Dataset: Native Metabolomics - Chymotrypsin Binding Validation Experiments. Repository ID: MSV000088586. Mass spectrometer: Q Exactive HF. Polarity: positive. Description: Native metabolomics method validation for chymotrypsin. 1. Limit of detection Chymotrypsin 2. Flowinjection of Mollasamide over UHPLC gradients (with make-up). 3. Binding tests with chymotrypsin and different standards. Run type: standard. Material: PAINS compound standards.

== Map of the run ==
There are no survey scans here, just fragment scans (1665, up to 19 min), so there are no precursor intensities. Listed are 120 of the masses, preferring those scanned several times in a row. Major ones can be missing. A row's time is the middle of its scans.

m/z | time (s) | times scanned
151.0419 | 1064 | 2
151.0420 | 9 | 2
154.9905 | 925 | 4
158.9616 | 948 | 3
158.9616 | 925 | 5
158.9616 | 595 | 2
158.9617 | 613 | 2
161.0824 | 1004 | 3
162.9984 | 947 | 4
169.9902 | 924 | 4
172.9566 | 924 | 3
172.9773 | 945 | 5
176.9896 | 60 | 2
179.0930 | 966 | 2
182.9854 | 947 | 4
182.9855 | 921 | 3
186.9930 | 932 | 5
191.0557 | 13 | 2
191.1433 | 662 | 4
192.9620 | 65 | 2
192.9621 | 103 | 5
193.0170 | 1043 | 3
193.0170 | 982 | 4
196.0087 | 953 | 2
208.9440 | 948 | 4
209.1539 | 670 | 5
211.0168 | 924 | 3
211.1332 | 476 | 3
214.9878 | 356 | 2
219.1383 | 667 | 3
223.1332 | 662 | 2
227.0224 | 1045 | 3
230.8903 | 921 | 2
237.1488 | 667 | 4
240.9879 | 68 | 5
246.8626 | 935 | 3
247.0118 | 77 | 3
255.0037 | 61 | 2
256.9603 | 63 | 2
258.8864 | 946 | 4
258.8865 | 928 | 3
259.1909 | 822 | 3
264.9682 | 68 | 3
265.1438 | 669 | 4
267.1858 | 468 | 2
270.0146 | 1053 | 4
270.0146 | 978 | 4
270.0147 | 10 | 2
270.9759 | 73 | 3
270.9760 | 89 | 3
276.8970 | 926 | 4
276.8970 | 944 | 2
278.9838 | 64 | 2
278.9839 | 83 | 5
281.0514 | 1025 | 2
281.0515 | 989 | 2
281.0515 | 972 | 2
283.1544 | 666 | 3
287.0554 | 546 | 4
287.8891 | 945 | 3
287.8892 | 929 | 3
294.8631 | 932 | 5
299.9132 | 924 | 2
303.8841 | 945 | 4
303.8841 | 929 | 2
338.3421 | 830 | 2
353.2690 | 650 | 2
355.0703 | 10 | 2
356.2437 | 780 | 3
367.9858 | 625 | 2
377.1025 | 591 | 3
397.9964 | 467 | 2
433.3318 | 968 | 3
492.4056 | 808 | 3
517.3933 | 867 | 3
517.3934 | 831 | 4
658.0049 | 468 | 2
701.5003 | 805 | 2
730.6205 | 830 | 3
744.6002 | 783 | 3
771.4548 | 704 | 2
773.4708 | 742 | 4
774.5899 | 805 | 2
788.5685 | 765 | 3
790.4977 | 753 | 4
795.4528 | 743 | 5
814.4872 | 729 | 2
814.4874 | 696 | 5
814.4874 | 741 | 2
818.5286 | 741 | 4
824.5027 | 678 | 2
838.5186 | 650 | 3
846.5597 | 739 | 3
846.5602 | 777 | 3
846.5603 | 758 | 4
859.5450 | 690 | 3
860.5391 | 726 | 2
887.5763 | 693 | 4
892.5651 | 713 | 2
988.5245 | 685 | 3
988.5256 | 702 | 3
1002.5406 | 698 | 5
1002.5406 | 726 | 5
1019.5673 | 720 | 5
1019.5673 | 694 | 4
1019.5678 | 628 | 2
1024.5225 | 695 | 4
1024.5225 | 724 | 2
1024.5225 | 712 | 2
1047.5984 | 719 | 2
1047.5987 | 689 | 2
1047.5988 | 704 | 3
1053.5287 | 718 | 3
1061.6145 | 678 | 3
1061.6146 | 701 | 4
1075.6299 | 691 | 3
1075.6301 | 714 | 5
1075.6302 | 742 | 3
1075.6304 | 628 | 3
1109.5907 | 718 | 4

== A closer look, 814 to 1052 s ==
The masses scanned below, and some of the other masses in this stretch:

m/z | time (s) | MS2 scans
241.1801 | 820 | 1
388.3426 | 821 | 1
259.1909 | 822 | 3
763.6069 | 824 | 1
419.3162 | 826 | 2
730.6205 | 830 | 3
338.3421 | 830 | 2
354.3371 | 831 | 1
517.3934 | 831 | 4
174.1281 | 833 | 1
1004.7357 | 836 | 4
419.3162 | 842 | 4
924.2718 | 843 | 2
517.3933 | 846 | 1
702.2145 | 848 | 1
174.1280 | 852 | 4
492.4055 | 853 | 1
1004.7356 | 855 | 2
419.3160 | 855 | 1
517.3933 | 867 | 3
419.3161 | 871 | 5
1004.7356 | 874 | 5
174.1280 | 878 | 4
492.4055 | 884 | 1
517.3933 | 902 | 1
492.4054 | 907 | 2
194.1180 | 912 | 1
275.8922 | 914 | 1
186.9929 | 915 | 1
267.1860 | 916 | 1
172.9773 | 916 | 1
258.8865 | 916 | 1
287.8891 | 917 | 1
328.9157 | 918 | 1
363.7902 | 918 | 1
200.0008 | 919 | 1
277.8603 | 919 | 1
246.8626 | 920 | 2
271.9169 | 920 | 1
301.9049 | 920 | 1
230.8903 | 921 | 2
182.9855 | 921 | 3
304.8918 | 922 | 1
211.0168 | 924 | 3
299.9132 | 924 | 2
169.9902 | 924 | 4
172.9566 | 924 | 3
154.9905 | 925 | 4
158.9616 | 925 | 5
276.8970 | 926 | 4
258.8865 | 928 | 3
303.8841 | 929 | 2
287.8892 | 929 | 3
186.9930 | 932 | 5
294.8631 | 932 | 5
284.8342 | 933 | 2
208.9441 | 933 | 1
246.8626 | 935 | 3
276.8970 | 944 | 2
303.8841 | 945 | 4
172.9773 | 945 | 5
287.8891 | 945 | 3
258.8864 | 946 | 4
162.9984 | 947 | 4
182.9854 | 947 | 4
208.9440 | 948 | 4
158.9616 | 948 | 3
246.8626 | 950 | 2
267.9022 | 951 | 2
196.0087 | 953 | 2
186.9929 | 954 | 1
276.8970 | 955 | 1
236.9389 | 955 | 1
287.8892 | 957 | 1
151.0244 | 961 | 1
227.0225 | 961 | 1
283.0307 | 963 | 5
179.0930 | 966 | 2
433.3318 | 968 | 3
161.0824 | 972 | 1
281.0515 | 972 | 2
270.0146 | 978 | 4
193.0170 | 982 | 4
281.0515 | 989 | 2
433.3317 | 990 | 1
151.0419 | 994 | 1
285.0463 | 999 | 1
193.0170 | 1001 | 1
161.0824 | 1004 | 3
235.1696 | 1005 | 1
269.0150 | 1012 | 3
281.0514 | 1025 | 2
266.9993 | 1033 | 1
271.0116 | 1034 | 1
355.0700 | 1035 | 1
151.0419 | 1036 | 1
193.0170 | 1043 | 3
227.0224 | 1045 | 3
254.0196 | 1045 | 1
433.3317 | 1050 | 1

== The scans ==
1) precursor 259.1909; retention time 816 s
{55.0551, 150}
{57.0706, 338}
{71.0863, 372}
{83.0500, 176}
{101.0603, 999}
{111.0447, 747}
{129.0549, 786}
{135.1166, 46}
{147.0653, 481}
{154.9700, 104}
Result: Likely Mono(2-ethylhexyl) adipate, CCCCC(CC)COC(=O)CCCCC(=O)O or a close isomer (C14H26O4, [M+H]+). Confidence 0.83.
Peak assignments: m/z 55.0551 C4H7+ | m/z 57.0706 C4H9+ | m/z 71.0863 C5H11+ | m/z 83.0500 C5H7O+ | m/z 101.0603 C5H9O2+ | m/z 111.0447 C6H7O2+ | m/z 129.0549 C6H9O3+ | m/z 135.1166 C10H15+ | m/z 147.0653 C6H11O4+
Ranked candidates for C14H26O4 [M+H]+: Mono(2-ethylhexyl) adipate, CCCCC(CC)COC(=O)CCCCC(=O)O: 0.40 | Diisobutyl adipate, CC(C)COC(=O)CCCCC(=O)OCC(C)C: 0.04 | not listed: 0.56

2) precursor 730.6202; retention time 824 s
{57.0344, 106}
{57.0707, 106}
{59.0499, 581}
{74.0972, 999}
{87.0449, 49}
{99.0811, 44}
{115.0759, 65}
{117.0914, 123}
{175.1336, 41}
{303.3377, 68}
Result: By mass alone: 117.0914 C6H13O2+, 115.0759 C6H11O2+, 74.0972 C4H12N+.

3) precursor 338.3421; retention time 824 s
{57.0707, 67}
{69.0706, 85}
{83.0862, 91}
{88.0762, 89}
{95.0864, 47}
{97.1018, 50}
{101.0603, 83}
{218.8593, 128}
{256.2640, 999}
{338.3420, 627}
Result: Ion C22H44NO+, likely [M+H]+ of C22H43NO; structure open. Confidence 0.71.
Peak assignments: m/z 57.0707 C4H9+ | m/z 69.0706 C5H9+ | m/z 83.0862 C6H11+ | m/z 88.0762 C4H10NO+ | m/z 95.0864 C7H11+ | m/z 97.1018 C7H13+ | m/z 256.2640 C16H34NO+ (C6H10 lost) | m/z 338.3420 C22H44NO+ precursor
Ranked candidates for C22H43NO [M+H]+: N-cyclohexylhexadecanamide, CCCCCCCCCCCCCCCC(=O)NC1CCCCC1: 0.11 | not listed: 0.89

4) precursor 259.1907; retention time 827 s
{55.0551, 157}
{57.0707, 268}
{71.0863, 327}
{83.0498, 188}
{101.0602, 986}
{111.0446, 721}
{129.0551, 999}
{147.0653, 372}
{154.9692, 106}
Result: Likely Mono(2-ethylhexyl) adipate, CCCCC(CC)COC(=O)CCCCC(=O)O or a close isomer (C14H26O4, [M+H]+). Confidence 0.83.
Peak assignments: m/z 55.0551 C4H7+ | m/z 57.0707 C4H9+ | m/z 71.0863 C5H11+ | m/z 83.0498 C5H7O+ | m/z 101.0602 C5H9O2+ | m/z 111.0446 C6H7O2+ | m/z 129.0551 C6H9O3+ | m/z 147.0653 C6H11O4+
Ranked candidates for C14H26O4 [M+H]+: Mono(2-ethylhexyl) adipate, CCCCC(CC)COC(=O)CCCCC(=O)O: 0.40 | Diisobutyl adipate, CC(C)COC(=O)CCCCC(=O)OCC(C)C: 0.04 | not listed: 0.56

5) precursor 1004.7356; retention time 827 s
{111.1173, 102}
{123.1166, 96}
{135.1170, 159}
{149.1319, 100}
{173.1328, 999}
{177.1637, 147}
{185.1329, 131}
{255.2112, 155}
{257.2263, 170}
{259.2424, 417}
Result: Tentative composition C65H98NO7+. Confidence 0.54.
Peak assignments: m/z 111.1173 C8H15+ | m/z 123.1166 C9H15+ | m/z 135.1170 C10H15+ | m/z 173.1328 C13H17+ | m/z 177.1637 C13H21+ | m/z 185.1329 C14H17+ | m/z 255.2112 C19H27+ | m/z 259.2424 C19H31+

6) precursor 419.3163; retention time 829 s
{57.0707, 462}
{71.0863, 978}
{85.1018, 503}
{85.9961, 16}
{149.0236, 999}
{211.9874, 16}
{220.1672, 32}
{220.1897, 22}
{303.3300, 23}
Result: Candidate ion formulas, none certain: C26H43O4+ 0.85. Top candidate: [M+H]+ of C26H42O4. Assuming C26H43O4+: fragment formulas: 149.0236 C8H5O3+, 85.1018 C6H13+, 71.0863 C5H11+, 57.0707 C4H9+.

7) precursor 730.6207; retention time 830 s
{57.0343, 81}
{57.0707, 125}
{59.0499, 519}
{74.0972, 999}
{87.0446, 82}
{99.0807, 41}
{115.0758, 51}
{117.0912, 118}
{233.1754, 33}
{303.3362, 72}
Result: By mass alone: 117.0912 C6H13O2+, 115.0758 C6H11O2+, 87.0446 C4H7O2+, 74.0972 C4H12N+.

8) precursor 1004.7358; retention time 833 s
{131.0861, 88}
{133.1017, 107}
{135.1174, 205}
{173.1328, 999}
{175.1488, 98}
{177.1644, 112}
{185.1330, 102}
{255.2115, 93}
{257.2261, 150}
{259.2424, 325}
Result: Tentative composition C65H98NO7+. Confidence 0.54.
Peak assignments: m/z 131.0861 C10H11+ | m/z 133.1017 C10H13+ | m/z 135.1174 C10H15+ | m/z 173.1328 C13H17+ | m/z 175.1488 C13H19+ | m/z 177.1644 C13H21+ | m/z 185.1330 C14H17+ | m/z 255.2115 C19H27+ | m/z 259.2424 C19H31+

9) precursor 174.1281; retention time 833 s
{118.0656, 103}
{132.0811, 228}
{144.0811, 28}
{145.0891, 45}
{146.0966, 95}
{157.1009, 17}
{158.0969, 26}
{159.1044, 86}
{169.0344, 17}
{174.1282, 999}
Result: [M+H]+ of C12H15N, probably 2,2,4-Trimethyl-1,2-dihydroquinoline, CC1=CC(C)(C)Nc2ccccc21. Confidence 0.86. Class: Quinolines and derivatives.
Peak assignments: m/z 118.0656 C8H8N+ (C4H8 lost) | m/z 132.0811 C9H10N+ (C3H6 lost) | m/z 144.0811 C10H10N+ (C2H6 lost) | m/z 145.0891 C10H11N+• | m/z 146.0966 C10H12N+ (C2H4 lost) | m/z 157.1009 C12H13+ (NH3 lost) | m/z 158.0969 C11H12N+ (CH4 lost) | m/z 159.1044 C11H13N+• | m/z 174.1282 C12H16N+ precursor
Ranked candidates for C12H15N [M+H]+: 2,2,4-Trimethyl-1,2-dihydroquinoline, CC1=CC(C)(C)Nc2ccccc21: 0.86 | not listed: 0.14

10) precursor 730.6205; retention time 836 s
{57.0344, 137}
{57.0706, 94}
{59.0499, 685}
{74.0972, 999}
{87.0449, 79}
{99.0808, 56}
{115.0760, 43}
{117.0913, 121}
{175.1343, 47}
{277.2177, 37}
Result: By mass alone: 117.0913 C6H13O2+, 99.0808 C6H11O+, 87.0449 C4H7O2+, 74.0972 C4H12N+.

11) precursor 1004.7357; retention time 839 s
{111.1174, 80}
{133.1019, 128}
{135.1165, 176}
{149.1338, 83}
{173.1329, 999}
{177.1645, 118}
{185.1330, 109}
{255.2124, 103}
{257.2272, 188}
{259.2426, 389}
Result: Tentative composition C65H98NO7+. Confidence 0.54.
Peak assignments: m/z 111.1174 C8H15+ | m/z 133.1019 C10H13+ | m/z 135.1165 C10H15+ | m/z 149.1338 C11H17+ | m/z 173.1329 C13H17+ | m/z 177.1645 C13H21+ | m/z 185.1330 C14H17+ | m/z 255.2124 C19H27+ | m/z 257.2272 C19H29+ | m/z 259.2426 C19H31+

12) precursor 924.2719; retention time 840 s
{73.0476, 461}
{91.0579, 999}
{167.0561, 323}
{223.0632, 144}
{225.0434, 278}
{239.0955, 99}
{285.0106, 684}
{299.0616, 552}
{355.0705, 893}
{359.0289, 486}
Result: Reads as siloxane background ion. Confidence 0.95.

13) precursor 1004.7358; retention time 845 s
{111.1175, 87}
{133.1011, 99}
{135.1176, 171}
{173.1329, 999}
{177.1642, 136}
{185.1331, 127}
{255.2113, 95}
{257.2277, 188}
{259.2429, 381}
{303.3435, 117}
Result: Tentative composition C65H98NO7+. Confidence 0.54.
Peak assignments: m/z 111.1175 C8H15+ | m/z 133.1011 C10H13+ | m/z 135.1176 C10H15+ | m/z 173.1329 C13H17+ | m/z 177.1642 C13H21+ | m/z 185.1331 C14H17+ | m/z 255.2113 C19H27+ | m/z 257.2277 C19H29+ | m/z 259.2429 C19H31+

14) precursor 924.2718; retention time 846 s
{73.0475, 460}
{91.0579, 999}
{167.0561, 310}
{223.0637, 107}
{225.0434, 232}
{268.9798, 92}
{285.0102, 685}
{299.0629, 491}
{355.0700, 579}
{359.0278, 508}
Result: Reads as siloxane background ion. Confidence 0.95.

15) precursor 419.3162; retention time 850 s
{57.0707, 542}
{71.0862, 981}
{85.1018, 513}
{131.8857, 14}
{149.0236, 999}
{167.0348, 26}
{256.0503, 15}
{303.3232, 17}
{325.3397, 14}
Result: By mass alone: 149.0236 C8H5O3+, 85.1018 C6H13+, 71.0862 C5H11+. Often a marker: 149.0236 (phthalate); isomers are possible.

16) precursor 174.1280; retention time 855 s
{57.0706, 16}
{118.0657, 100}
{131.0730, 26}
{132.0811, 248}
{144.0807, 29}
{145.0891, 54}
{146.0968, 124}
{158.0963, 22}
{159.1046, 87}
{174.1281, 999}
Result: [M+H]+ of C12H15N, probably 2,2,4-Trimethyl-1,2-dihydroquinoline, CC1=CC(C)(C)Nc2ccccc21. Confidence 0.86. Class: Quinolines and derivatives.
Peak assignments: m/z 57.0706 C4H9+ | m/z 118.0657 C8H8N+ (C4H8 lost) | m/z 131.0730 C9H9N+• | m/z 132.0811 C9H10N+ (C3H6 lost) | m/z 144.0807 C10H10N+ (C2H6 lost) | m/z 145.0891 C10H11N+• | m/z 146.0968 C10H12N+ (C2H4 lost) | m/z 158.0963 C11H12N+ (CH4 lost) | m/z 159.1046 C11H13N+• | m/z 174.1281 C12H16N+ precursor
Ranked candidates for C12H15N [M+H]+: 2,2,4-Trimethyl-1,2-dihydroquinoline, CC1=CC(C)(C)Nc2ccccc21: 0.86 | not listed: 0.14

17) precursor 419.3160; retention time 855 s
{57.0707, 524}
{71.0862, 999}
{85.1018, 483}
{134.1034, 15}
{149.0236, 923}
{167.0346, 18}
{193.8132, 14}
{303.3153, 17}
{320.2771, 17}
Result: By mass alone: 149.0236 C8H5O3+, 85.1018 C6H13+, 71.0862 C5H11+. Often a marker: 149.0236 (phthalate); isomers are possible.

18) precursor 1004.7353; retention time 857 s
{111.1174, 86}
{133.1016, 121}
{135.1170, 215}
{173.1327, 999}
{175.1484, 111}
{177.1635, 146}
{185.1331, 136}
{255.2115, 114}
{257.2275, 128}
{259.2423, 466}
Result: Tentative composition C65H98NO7+. Confidence 0.54.
Peak assignments: m/z 111.1174 C8H15+ | m/z 133.1016 C10H13+ | m/z 135.1170 C10H15+ | m/z 173.1327 C13H17+ | m/z 175.1484 C13H19+ | m/z 185.1331 C14H17+ | m/z 255.2115 C19H27+ | m/z 257.2275 C19H29+ | m/z 259.2423 C19H31+

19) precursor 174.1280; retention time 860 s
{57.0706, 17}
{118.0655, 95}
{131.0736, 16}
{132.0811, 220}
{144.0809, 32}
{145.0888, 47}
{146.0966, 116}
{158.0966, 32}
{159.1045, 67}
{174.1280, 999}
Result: [M+H]+ of C12H15N, probably 2,2,4-Trimethyl-1,2-dihydroquinoline, CC1=CC(C)(C)Nc2ccccc21. Confidence 0.86.
Peak assignments: m/z 57.0706 C4H9+ | m/z 118.0655 C8H8N+ (C4H8 lost) | m/z 132.0811 C9H10N+ (C3H6 lost) | m/z 144.0809 C10H10N+ (C2H6 lost) | m/z 145.0888 C10H11N+• | m/z 146.0966 C10H12N+ (C2H4 lost) | m/z 158.0966 C11H12N+ (CH4 lost) | m/z 159.1045 C11H13N+• | m/z 174.1280 C12H16N+ precursor
Ranked candidates for C12H15N [M+H]+: 2,2,4-Trimethyl-1,2-dihydroquinoline, CC1=CC(C)(C)Nc2ccccc21: 0.86 | not listed: 0.14

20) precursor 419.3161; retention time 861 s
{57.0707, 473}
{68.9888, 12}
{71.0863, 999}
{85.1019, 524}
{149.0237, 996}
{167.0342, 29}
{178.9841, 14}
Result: By mass alone: 149.0237 C8H5O3+, 85.1019 C6H13+. Often a marker: 149.0237 (phthalate); isomers are possible.

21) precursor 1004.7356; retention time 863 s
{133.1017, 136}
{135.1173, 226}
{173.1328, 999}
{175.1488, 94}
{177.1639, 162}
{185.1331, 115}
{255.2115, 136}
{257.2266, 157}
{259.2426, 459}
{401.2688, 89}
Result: Tentative composition C65H98NO7+. Confidence 0.54.
Peak assignments: m/z 133.1017 C10H13+ | m/z 135.1173 C10H15+ | m/z 173.1328 C13H17+ | m/z 175.1488 C13H19+ | m/z 177.1639 C13H21+ | m/z 185.1331 C14H17+ | m/z 255.2115 C19H27+ | m/z 257.2266 C19H29+ | m/z 259.2426 C19H31+

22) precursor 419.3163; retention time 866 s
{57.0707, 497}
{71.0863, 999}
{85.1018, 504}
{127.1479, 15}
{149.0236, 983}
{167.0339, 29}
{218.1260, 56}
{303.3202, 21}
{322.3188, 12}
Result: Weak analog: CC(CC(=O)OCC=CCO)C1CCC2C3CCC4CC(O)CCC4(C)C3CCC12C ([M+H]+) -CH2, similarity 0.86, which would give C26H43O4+. Candidate ion formulas, none certain: C26H43O4+ 0.87. Top candidate: [M+H]+ of C26H42O4. Assuming C26H43O4+: assigned ions: 149.0236 C8H5O3+, 85.1018 C6H13+, 71.0863 C5H11+, 57.0707 C4H9+.

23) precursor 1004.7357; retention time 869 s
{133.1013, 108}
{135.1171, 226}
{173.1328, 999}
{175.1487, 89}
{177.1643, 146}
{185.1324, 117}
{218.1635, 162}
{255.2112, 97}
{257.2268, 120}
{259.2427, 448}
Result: Tentative composition C65H98NO7+. Confidence 0.54.
Peak assignments: m/z 133.1013 C10H13+ | m/z 135.1171 C10H15+ | m/z 173.1328 C13H17+ | m/z 175.1487 C13H19+ | m/z 177.1643 C13H21+ | m/z 185.1324 C14H17+ | m/z 255.2112 C19H27+ | m/z 257.2268 C19H29+ | m/z 259.2427 C19H31+

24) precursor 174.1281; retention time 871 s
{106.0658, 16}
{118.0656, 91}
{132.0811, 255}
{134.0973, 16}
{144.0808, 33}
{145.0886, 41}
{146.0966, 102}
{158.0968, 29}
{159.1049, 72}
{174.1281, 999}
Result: [M+H]+ of C12H15N, probably 2,2,4-Trimethyl-1,2-dihydroquinoline, CC1=CC(C)(C)Nc2ccccc21. Confidence 0.86.
Peak assignments: m/z 106.0658 C7H8N+ (C5H8 lost) | m/z 118.0656 C8H8N+ (C4H8 lost) | m/z 132.0811 C9H10N+ (C3H6 lost) | m/z 134.0973 C9H12N+ (C3H4 lost) | m/z 144.0808 C10H10N+ (C2H6 lost) | m/z 145.0886 C10H11N+• | m/z 146.0966 C10H12N+ (C2H4 lost) | m/z 158.0968 C11H12N+ (CH4 lost) | m/z 159.1049 C11H13N+• | m/z 174.1281 C12H16N+ precursor
Ranked candidates for C12H15N [M+H]+: 2,2,4-Trimethyl-1,2-dihydroquinoline, CC1=CC(C)(C)Nc2ccccc21: 0.86 | not listed: 0.14

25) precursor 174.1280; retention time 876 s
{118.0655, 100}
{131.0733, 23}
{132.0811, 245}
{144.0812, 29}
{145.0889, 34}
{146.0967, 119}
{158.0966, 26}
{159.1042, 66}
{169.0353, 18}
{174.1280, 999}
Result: [M+H]+ of C12H15N, probably 2,2,4-Trimethyl-1,2-dihydroquinoline, CC1=CC(C)(C)Nc2ccccc21. Confidence 0.86.
Peak assignments: m/z 118.0655 C8H8N+ (C4H8 lost) | m/z 132.0811 C9H10N+ (C3H6 lost) | m/z 144.0812 C10H10N+ (C2H6 lost) | m/z 145.0889 C10H11N+• | m/z 146.0967 C10H12N+ (C2H4 lost) | m/z 158.0966 C11H12N+ (CH4 lost) | m/z 159.1042 C11H13N+• | m/z 174.1280 C12H16N+ precursor
Ranked candidates for C12H15N [M+H]+: 2,2,4-Trimethyl-1,2-dihydroquinoline, CC1=CC(C)(C)Nc2ccccc21: 0.86 | not listed: 0.14

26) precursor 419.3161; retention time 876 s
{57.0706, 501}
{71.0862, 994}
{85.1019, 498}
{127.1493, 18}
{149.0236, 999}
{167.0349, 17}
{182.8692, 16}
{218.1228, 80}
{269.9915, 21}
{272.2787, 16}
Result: By mass alone: 149.0236 C8H5O3+, 85.1019 C6H13+, 71.0862 C5H11+. Often a marker: 149.0236 (phthalate); isomers are possible.

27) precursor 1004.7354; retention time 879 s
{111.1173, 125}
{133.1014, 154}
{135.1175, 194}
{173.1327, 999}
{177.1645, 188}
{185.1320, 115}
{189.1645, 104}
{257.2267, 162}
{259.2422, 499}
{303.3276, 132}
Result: Tentative composition C65H98NO7+. Confidence 0.54.
Peak assignments: m/z 111.1173 C8H15+ | m/z 133.1014 C10H13+ | m/z 135.1175 C10H15+ | m/z 173.1327 C13H17+ | m/z 177.1645 C13H21+ | m/z 189.1645 C14H21+ | m/z 257.2267 C19H29+ | m/z 259.2422 C19H31+

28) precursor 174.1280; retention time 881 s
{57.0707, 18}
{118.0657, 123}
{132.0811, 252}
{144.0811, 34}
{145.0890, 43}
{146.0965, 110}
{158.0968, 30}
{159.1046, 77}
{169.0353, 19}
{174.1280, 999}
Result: [M+H]+ of C12H15N, probably 2,2,4-Trimethyl-1,2-dihydroquinoline, CC1=CC(C)(C)Nc2ccccc21. Confidence 0.86.
Peak assignments: m/z 57.0707 C4H9+ | m/z 118.0657 C8H8N+ (C4H8 lost) | m/z 132.0811 C9H10N+ (C3H6 lost) | m/z 144.0811 C10H10N+ (C2H6 lost) | m/z 145.0890 C10H11N+• | m/z 146.0965 C10H12N+ (C2H4 lost) | m/z 158.0968 C11H12N+ (CH4 lost) | m/z 159.1046 C11H13N+• | m/z 174.1280 C12H16N+ precursor
Ranked candidates for C12H15N [M+H]+: 2,2,4-Trimethyl-1,2-dihydroquinoline, CC1=CC(C)(C)Nc2ccccc21: 0.86 | not listed: 0.14

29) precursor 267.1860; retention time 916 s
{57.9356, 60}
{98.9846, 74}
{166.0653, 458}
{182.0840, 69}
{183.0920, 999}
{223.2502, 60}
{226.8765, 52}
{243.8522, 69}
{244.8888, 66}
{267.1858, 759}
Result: Candidate ion formulas, none certain: C18H23N2+ 0.87. Top candidate: [M+H]+ of C18H22N2. Assuming C18H23N2+: fragments: 183.0920 C12H11N2+, 166.0653 C12H8N+.

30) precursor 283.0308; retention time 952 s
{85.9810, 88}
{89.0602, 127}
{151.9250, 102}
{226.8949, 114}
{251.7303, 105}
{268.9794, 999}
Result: Reads as inorganic or metal-containing ion. This scan alone may not settle the call. Confidence 0.78.

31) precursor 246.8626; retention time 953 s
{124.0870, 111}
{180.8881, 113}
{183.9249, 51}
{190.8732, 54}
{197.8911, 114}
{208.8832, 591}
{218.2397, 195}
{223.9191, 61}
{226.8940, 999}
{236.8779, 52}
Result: Reads as inorganic or metal-containing ion. Confidence 0.80.

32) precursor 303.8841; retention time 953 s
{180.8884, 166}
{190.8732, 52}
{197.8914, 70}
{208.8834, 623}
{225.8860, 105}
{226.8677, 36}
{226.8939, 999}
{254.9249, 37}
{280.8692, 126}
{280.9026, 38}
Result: Reads as inorganic or metal-containing ion. Confidence 0.80.

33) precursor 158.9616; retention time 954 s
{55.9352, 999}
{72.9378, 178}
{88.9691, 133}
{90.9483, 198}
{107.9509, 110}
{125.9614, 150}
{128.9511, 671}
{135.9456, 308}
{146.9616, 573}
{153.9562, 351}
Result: Reads as salt cluster ion. Confidence 0.80.

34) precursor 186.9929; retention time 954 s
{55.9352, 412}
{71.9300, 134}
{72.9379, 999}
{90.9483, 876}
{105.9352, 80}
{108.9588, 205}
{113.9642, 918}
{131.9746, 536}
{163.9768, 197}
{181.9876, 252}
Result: Reads as inorganic or metal-containing ion. Confidence 0.80.

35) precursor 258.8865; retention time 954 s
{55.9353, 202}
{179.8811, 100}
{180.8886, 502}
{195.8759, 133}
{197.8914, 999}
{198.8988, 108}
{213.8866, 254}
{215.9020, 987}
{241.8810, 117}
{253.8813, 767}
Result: Reads as inorganic or metal-containing ion. Confidence 0.80.

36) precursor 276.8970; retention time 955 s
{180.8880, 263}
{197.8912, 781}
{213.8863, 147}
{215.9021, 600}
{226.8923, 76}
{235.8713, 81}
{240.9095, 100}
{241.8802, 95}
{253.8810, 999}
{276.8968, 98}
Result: Reads as inorganic or metal-containing ion. Confidence 0.80.

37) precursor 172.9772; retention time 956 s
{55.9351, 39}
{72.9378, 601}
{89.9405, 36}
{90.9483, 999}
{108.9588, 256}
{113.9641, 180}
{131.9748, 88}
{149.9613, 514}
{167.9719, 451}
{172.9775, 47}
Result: Reads as inorganic or metal-containing ion. Confidence 0.80.

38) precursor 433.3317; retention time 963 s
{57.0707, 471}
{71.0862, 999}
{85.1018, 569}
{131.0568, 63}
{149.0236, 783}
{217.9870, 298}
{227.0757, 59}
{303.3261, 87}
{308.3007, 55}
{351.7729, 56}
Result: Ion C27H45O4+, likely [M+H]+ of C27H44O4; structure open. Confidence 0.90. Class: Benzene and substituted derivatives.
Peak assignments: m/z 57.0707 C4H9+ | m/z 71.0862 C5H11+ | m/z 85.1018 C6H13+ | m/z 149.0236 C8H5O3+
Ranked candidates for C27H44O4 [M+H]+: CC(C)CCCCCCCOC(=O)c1ccccc1C(=O)OCCCCCCC(C)C: 0.14 | 2-O-decyl 1-O-nonyl benzene-1,2-dicarboxylate, CCCCCCCCCCOC(=O)c1ccccc1C(=O)OCCCCCCCCC: 0.09 | not listed: 0.77

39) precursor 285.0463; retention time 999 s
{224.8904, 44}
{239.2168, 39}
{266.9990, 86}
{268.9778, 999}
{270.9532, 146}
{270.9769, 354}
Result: Reads as inorganic or metal-containing ion. Confidence 0.80.

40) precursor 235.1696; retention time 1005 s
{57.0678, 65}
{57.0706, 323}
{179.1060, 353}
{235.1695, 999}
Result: Ion C15H23O2+, likely [M+H]+ of C15H22O2; structure open.

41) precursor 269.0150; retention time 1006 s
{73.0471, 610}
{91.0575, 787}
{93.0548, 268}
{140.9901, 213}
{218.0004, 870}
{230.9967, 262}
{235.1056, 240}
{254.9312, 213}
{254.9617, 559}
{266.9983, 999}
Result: Unknown.

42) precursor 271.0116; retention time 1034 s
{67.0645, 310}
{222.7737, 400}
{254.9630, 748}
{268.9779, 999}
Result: Reads as inorganic or metal-containing ion. Confidence 0.65.

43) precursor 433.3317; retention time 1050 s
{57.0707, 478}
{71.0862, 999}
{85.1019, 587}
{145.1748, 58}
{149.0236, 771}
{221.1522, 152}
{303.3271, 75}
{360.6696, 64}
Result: Ion C27H45O4+, likely [M+H]+ of C27H44O4; structure open. Confidence 0.91.
Peak assignments: m/z 57.0707 C4H9+ | m/z 71.0862 C5H11+ | m/z 85.1019 C6H13+ | m/z 149.0236 C8H5O3+
Ranked candidates for C27H44O4 [M+H]+: CC(C)CCCCCCCOC(=O)c1ccccc1C(=O)OCCCCCCC(C)C: 0.14 | 2-O-decyl 1-O-nonyl benzene-1,2-dicarboxylate, CCCCCCCCCCOC(=O)c1ccccc1C(=O)OCCCCCCCCC: 0.09 | not listed: 0.77

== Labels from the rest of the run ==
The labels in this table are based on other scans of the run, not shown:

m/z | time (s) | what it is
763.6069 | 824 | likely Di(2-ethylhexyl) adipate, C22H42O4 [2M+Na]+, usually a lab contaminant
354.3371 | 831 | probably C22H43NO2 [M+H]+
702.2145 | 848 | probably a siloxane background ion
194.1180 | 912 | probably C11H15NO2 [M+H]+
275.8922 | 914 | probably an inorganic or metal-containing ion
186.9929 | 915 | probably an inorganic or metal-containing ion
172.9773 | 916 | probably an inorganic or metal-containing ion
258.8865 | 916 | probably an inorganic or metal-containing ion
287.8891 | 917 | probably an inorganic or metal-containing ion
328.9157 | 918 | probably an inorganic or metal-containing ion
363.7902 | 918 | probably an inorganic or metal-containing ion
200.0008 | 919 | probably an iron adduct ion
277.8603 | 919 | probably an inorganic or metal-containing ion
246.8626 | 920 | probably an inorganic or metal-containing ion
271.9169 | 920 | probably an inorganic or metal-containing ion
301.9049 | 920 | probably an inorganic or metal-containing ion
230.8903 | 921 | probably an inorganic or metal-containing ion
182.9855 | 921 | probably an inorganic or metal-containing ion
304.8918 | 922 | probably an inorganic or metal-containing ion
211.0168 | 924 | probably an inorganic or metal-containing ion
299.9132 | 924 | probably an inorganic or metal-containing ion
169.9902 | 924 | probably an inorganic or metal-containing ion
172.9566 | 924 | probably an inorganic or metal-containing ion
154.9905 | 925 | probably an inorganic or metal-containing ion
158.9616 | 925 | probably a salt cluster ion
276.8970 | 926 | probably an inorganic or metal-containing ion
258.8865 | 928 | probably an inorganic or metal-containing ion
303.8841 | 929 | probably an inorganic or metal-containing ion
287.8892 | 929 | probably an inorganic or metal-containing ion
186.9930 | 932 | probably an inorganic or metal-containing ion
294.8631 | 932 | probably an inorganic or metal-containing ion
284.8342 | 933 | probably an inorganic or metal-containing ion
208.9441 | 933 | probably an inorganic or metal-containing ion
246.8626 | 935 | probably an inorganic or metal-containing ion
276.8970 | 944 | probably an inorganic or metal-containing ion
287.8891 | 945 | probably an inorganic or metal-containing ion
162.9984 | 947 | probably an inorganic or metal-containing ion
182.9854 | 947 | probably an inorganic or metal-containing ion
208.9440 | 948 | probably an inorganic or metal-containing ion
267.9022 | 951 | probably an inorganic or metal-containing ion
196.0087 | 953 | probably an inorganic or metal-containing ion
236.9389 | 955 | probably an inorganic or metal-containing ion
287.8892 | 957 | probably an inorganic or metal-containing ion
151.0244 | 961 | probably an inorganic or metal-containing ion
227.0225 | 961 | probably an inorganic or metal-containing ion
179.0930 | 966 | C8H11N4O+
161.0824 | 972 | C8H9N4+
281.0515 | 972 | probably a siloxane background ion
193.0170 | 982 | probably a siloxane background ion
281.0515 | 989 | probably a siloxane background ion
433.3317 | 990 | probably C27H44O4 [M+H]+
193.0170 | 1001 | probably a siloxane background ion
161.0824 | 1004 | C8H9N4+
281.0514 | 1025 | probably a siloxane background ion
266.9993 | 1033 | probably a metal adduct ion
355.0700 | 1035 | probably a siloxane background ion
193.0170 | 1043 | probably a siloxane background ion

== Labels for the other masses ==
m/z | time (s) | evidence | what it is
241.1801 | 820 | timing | probably [M+H-H2O]+ of the molecule that gives 259.1909 (likely Mono(2-ethylhexyl) adipate or an isomer), usually a lab contaminant
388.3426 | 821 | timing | probably [M+NH4]+ of the molecule that gives 763.6069 (likely Di(2-ethylhexyl) adipate), usually a lab contaminant
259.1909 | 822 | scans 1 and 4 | likely Mono(2-ethylhexyl) adipate or an isomer, C14H26O4 [M+H]+, usually a lab contaminant
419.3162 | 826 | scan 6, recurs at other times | unassigned (perhaps background, or a peak's tail)
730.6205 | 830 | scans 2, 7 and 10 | unassigned
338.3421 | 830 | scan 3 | probably C22H43NO [M+H]+
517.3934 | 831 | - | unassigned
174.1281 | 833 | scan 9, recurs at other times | likely 2,2,4-Trimethyl-1,2-dihydroquinoline, C12H15N [M+H]+, usually a lab contaminant (perhaps background, or a peak's tail)
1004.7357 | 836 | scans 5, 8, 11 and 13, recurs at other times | tentatively C65H98NO7+ (perhaps background, or a peak's tail)
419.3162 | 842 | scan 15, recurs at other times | unassigned (perhaps background, or a peak's tail)
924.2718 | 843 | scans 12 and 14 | probably a siloxane background ion
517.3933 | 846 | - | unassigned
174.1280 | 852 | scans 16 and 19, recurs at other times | likely 2,2,4-Trimethyl-1,2-dihydroquinoline, C12H15N [M+H]+, usually a lab contaminant (perhaps background, or a peak's tail)
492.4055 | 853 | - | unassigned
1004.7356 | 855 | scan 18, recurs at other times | tentatively C65H98NO7+ (perhaps background, or a peak's tail)
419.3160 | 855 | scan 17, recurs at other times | unassigned (perhaps background, or a peak's tail)
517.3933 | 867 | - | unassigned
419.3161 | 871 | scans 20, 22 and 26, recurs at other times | unassigned (perhaps background, or a peak's tail)
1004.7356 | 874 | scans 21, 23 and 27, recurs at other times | tentatively C65H98NO7+ (perhaps background, or a peak's tail)
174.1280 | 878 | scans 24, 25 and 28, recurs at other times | likely 2,2,4-Trimethyl-1,2-dihydroquinoline, C12H15N [M+H]+, usually a lab contaminant (perhaps background, or a peak's tail)
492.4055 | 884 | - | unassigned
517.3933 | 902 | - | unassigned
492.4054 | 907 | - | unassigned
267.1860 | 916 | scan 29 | unassigned
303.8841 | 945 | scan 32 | probably an inorganic or metal-containing ion
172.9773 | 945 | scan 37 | probably an inorganic or metal-containing ion
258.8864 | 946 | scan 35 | probably an inorganic or metal-containing ion
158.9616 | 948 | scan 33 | probably a salt cluster ion
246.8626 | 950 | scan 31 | probably an inorganic or metal-containing ion
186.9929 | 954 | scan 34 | probably an inorganic or metal-containing ion
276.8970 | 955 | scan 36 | probably an inorganic or metal-containing ion
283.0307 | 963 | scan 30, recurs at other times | probably an inorganic or metal-containing ion (perhaps background, or a peak's tail)
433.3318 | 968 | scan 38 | probably C27H44O4 [M+H]+
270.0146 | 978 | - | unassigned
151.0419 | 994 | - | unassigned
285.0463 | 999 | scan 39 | probably an inorganic or metal-containing ion
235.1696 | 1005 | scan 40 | probably C15H22O2 [M+H]+
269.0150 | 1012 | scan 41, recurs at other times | unassigned (perhaps background, or a peak's tail)
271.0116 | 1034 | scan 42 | probably an inorganic or metal-containing ion
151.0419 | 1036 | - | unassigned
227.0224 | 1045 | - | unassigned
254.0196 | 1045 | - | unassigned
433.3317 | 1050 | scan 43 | probably C27H44O4 [M+H]+

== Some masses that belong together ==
- At 822 s, 2 masses probably come from one molecule, likely Mono(2-ethylhexyl) adipate or an isomer (C14H26O4), usually a lab contaminant: 259.1909 [M+H]+ and 241.1801 [M+H-H2O]+.
- At 824 s, 2 masses probably come from one molecule, likely Di(2-ethylhexyl) adipate (C22H42O4), usually a lab contaminant: 763.6069 [2M+Na]+ and 388.3426 [M+NH4]+.